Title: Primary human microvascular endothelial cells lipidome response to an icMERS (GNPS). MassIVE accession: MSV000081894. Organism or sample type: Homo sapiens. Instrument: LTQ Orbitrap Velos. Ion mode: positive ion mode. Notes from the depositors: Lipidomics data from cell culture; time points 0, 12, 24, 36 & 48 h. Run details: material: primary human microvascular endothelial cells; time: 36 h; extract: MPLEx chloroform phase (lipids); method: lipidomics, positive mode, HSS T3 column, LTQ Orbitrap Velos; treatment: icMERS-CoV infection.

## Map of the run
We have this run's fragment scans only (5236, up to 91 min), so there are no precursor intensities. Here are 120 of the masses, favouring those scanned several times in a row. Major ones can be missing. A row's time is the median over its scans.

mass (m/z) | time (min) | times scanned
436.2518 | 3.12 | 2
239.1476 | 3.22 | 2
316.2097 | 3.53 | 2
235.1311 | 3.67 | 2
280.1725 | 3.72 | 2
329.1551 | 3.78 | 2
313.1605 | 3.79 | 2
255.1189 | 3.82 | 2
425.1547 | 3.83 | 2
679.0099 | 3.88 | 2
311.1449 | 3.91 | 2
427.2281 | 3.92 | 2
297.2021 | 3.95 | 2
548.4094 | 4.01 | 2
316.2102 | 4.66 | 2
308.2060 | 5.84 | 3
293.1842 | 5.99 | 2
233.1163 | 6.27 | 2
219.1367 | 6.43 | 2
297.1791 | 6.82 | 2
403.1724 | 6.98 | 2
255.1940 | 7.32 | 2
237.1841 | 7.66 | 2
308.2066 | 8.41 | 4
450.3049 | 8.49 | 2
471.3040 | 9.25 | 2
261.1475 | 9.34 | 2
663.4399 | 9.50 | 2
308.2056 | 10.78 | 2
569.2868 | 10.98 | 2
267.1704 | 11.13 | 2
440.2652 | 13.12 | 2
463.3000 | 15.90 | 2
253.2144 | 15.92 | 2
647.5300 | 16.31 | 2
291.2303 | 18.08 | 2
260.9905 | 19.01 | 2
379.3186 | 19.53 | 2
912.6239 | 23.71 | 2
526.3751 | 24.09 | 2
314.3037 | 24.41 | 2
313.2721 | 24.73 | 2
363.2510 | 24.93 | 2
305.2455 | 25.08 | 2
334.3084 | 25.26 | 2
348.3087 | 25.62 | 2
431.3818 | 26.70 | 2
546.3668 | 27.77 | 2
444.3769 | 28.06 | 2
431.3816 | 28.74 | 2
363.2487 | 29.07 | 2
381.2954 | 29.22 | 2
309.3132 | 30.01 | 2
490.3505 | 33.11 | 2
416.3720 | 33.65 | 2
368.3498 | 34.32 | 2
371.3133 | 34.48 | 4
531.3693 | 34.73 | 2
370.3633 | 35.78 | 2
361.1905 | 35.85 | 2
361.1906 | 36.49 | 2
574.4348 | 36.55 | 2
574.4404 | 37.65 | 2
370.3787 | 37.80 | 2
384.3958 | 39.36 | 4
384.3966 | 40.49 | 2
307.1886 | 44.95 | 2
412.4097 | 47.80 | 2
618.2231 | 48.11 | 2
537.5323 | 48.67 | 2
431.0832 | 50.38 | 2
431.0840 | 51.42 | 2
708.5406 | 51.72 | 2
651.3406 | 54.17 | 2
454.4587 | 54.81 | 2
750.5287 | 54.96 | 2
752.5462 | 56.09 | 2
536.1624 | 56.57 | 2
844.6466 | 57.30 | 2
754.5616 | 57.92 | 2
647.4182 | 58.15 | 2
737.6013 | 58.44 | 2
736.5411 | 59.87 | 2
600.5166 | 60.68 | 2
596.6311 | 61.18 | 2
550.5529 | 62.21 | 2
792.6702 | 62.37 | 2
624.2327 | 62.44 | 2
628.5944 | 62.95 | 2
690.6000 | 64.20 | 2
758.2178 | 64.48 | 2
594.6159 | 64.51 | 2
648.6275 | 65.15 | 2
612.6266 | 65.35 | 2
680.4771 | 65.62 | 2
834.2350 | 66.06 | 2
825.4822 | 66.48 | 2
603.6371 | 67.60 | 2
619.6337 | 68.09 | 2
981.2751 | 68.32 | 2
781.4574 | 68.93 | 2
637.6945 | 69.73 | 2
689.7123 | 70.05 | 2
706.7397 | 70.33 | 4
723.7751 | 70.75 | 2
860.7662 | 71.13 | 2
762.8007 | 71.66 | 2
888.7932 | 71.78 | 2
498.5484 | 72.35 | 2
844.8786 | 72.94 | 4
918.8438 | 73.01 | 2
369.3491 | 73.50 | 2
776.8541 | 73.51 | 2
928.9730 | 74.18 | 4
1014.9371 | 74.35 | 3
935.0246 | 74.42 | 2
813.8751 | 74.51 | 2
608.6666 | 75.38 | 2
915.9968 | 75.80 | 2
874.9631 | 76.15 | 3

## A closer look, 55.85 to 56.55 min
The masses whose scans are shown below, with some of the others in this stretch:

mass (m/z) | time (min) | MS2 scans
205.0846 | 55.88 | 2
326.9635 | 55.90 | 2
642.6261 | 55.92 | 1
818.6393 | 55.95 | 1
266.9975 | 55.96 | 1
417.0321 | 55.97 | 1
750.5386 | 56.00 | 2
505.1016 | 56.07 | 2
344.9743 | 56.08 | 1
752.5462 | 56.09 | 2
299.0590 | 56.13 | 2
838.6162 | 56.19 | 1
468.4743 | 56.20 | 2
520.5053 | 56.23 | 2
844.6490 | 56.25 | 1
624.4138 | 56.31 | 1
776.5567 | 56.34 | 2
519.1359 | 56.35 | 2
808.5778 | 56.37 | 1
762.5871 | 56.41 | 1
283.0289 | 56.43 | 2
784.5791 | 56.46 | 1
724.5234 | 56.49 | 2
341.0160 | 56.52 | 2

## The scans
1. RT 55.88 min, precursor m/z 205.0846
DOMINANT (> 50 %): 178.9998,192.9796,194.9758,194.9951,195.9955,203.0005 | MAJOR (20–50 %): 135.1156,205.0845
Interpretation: Ion formula probably C12H13O3+. A better scan would help confirm this.

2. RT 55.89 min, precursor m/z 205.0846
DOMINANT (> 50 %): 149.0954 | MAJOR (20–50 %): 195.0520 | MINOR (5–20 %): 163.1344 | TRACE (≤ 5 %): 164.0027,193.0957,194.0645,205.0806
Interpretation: Ion formula probably C12H13O3+.
Chance of each structure for C12H12O3 [M+H]+:
- 4-ethyl-7-methoxycoumarin, CCc1cc(=O)oc2cc(OC)ccc12, p=14%
- something else, p=86%
Assigned peaks:
- m/z 149.0954 C10H13O+

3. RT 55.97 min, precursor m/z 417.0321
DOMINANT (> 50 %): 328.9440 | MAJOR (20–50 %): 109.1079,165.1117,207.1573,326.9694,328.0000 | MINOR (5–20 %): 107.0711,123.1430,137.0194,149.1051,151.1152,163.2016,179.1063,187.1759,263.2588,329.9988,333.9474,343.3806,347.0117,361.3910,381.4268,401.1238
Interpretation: Likely inorganic or metal-containing ion. A better scan would help confirm this.

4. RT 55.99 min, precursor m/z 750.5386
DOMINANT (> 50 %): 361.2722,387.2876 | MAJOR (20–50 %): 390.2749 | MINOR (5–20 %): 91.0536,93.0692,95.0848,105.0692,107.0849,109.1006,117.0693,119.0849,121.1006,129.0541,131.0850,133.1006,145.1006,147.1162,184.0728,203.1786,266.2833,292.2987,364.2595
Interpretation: The ion is C43H77NO7P+. Likely class: Glycerophospholipids.
Assigned peaks:
- m/z 91.0536 C7H7+
- m/z 93.0692 C7H9+
- m/z 95.0848 C7H11+
- m/z 105.0692 C8H9+
- m/z 107.0849 C8H11+
- m/z 109.1006 C8H13+
- m/z 117.0693 C9H9+
- m/z 119.0849 C9H11+
- m/z 121.1006 C9H13+
- m/z 129.0541 C6H9O3+
- m/z 131.0850 C10H11+
- m/z 133.1006 C10H13+
- m/z 145.1006 C11H13+
- m/z 147.1162 C11H15+
- m/z 184.0728 C5H15NO4P+
- m/z 203.1786 C15H23+
- m/z 266.2833 C18H36N+
- m/z 292.2987 C20H38N+
- m/z 361.2722 C23H37O3+
- m/z 364.2595 C18H39NO4P+
- m/z 387.2876 C25H39O3+
- m/z 390.2749 C20H41NO4P+

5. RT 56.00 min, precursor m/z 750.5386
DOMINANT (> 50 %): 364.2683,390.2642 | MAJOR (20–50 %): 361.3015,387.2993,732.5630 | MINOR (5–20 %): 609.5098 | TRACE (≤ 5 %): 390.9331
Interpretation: The ion is C43H77NO7P+. Likely class: Glycerophospholipids. A better scan would help confirm this.
Assigned peaks:
- m/z 387.2993 C22H44O3P+
- m/z 390.2642 C23H36NO4+

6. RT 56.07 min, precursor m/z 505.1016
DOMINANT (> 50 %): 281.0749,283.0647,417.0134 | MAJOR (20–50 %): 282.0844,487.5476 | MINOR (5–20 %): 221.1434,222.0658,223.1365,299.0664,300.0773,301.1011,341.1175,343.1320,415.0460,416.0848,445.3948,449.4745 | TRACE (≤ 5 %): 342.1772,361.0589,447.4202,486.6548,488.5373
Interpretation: Likely siloxane background ion. A better scan would help confirm this.

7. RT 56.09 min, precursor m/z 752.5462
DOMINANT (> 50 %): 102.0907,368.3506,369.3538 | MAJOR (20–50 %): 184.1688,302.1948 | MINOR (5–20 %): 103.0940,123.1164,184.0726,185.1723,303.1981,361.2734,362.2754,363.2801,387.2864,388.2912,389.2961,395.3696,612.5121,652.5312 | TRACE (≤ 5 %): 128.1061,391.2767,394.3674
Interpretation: Ion formula probably C43H77NO7P+. What was isolated is the M+2 isotope of that ion.

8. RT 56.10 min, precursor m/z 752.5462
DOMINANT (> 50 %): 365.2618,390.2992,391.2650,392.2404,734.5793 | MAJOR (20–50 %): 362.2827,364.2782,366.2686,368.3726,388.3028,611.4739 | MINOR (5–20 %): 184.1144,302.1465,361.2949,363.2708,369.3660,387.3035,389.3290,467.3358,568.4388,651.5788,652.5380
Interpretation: Ion formula probably C43H77NO7P+. What was isolated is the M+2 isotope of that ion.

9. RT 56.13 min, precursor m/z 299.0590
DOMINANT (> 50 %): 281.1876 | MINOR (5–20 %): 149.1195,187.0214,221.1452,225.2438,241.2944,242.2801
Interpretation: Ion formula probably C12H16N2O3PS+.

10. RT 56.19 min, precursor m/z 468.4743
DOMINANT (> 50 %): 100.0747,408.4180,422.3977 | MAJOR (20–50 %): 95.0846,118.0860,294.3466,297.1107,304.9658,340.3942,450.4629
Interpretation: Ion formula probably C30H62NO2+.
Assigned peaks:
- m/z 95.0846 C7H11+
- m/z 100.0747 C5H10NO+
- m/z 118.0860 C5H12NO2+
- m/z 340.3942 C23H50N+
- m/z 408.4180 C27H54NO+
- m/z 450.4629 C30H60NO+

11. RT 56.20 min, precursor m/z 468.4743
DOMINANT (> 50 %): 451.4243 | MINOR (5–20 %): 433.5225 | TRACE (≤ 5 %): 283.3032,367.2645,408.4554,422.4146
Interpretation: Ion formula probably C30H62NO2+. Some main peaks are unassigned, so the spectrum may be mixed.

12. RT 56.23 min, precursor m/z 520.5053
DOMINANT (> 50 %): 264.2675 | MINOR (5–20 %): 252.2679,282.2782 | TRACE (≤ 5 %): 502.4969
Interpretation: Fragments are those of a ceramide. Mass fits Cer 18:1;O2/16:0, C34H67NO3, as [M+H-H2O]+. Double-bond positions are not determined.
Assigned peaks:
- m/z 252.2679 C17H34N+
- m/z 264.2675 C18H34N+
- m/z 282.2782 C18H36NO+

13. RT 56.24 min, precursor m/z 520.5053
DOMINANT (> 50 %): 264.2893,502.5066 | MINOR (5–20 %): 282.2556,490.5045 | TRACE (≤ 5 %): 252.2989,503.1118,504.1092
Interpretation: The ion is C34H66NO2+. A better scan would help confirm this. Some main peaks are unassigned, so the spectrum may be mixed.

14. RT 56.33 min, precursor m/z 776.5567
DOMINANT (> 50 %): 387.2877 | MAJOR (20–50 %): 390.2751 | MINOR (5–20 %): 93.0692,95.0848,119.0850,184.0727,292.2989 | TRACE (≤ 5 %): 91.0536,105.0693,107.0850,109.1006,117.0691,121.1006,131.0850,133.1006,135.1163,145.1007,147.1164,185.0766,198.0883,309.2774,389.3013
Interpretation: The ion is C45H79NO7P+. Likely class: Glycerophospholipids.
Assigned peaks:
- m/z 91.0536 C7H7+
- m/z 93.0692 C7H9+
- m/z 95.0848 C7H11+
- m/z 107.0850 C8H11+
- m/z 119.0850 C9H11+
- m/z 121.1006 C9H13+
- m/z 131.0850 C10H11+
- m/z 133.1006 C10H13+
- m/z 184.0727 C5H15NO4P+
- m/z 292.2989 C20H38N+
- m/z 387.2877 C25H39O3+
- m/z 390.2751 C20H41NO4P+

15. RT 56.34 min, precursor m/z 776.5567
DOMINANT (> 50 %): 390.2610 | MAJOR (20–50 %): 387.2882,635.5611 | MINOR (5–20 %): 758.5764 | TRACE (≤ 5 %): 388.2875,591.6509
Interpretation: A weak lead: PE O-40:7, C45H78NO7P, [M+H]+. A better scan would help confirm this.
Assigned peaks:
- m/z 387.2882 C25H39O3+
- m/z 390.2610 C23H36NO4+

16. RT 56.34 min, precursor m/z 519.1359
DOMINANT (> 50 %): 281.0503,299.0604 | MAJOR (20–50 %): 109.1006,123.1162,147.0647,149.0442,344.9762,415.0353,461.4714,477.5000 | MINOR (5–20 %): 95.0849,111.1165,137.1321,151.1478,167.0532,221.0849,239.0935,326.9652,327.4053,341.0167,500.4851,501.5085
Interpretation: Small ions: 151.1478 C11H19+, 137.1321 C10H17+, 123.1162 C9H15+, 111.1165 C8H15+, 109.1006 C8H13+, 95.0849 C7H11+.

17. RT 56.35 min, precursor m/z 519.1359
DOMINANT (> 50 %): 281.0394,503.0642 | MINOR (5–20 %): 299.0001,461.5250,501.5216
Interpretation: Likely siloxane background ion. A better scan would help confirm this.

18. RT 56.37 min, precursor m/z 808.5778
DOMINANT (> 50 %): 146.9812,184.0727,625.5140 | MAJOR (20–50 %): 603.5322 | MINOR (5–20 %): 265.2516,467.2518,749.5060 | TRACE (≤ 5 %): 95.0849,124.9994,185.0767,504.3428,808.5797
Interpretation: Ion formula probably C44H84NNaO8P+. Likely class: Glycerophospholipids. A better scan would help confirm this.
Assigned peaks:
- m/z 146.9812 C2H5NaO4P+
- m/z 265.2516 C18H33O+
- m/z 467.2518 C23H41NaO6P+
- m/z 749.5060 C41H75NaO8P+
- m/z 808.5797 precursor

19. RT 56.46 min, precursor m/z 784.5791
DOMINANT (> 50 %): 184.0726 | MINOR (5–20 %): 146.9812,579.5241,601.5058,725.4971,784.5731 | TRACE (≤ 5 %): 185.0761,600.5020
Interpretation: Ion formula probably C44H83NO8P+. A better scan would help confirm this.
Assigned peaks:
- m/z 184.0726 C5H15NO4P+
- m/z 784.5731 precursor

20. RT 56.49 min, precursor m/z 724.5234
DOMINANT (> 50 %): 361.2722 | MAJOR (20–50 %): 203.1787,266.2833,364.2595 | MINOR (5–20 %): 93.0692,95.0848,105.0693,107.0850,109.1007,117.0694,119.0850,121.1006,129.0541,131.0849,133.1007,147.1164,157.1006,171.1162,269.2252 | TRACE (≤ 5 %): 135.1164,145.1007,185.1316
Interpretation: The ion is C41H75NO7P+. Likely class: Glycerophospholipids.
Assigned peaks:
- m/z 93.0692 C7H9+
- m/z 95.0848 C7H11+
- m/z 105.0693 C8H9+
- m/z 107.0850 C8H11+
- m/z 109.1007 C8H13+
- m/z 117.0694 C9H9+
- m/z 119.0850 C9H11+
- m/z 121.1006 C9H13+
- m/z 129.0541 C6H9O3+
- m/z 131.0849 C10H11+
- m/z 133.1007 C10H13+
- m/z 135.1164 C10H15+
- m/z 145.1007 C11H13+
- m/z 147.1164 C11H15+
- m/z 157.1006 C12H13+
- m/z 171.1162 C13H15+
- m/z 185.1316 C14H17+
- m/z 203.1787 C15H23+
- m/z 266.2833 C18H36N+
- m/z 269.2252 C20H29+
- m/z 361.2722 C23H37O3+
- m/z 364.2595 C18H39NO4P+

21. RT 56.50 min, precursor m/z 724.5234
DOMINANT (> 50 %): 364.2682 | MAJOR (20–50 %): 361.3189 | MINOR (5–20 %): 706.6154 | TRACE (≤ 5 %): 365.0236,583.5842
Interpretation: Ion formula probably C41H75NO7P+.

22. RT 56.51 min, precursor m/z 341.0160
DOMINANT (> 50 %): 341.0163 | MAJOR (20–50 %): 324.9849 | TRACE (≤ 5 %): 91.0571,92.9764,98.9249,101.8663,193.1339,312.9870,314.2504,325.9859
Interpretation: Likely inorganic or metal-containing ion.

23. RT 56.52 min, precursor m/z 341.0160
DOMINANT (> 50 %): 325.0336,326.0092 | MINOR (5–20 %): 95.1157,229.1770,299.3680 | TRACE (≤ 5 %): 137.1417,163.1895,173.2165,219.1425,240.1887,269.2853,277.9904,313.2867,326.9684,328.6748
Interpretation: Ion formula probably C14H14ClN2O2S2+. A better scan would help confirm this.

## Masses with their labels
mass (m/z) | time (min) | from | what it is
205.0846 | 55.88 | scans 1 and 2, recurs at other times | tentatively C12H13O3+ (perhaps background, or a peak's tail)
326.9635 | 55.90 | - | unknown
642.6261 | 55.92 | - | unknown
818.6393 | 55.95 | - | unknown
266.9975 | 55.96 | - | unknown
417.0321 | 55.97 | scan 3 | probably an inorganic or metal-containing ion
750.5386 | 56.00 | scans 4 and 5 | C43H77NO7P+
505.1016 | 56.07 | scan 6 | probably a siloxane background ion
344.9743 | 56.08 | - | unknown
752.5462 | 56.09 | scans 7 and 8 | perhaps an isotope peak of C43H77NO7P+
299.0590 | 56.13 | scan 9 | tentatively C12H16N2O3PS+
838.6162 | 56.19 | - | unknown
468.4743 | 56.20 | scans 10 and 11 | tentatively C30H62NO2+
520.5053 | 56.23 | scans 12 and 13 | Cer 18:1;O2/16:0, C34H67NO3 [M+H-H2O]+
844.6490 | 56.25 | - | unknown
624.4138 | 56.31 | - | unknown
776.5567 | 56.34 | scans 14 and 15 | tentatively PE O-40:7, C45H78NO7P [M+H]+
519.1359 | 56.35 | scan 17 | probably a siloxane background ion
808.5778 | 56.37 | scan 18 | tentatively C44H84NNaO8P+
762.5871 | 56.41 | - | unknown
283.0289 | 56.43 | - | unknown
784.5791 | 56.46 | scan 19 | tentatively C44H83NO8P+
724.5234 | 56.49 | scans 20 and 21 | C41H75NO7P+
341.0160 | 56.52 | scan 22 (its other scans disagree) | probably an inorganic or metal-containing ion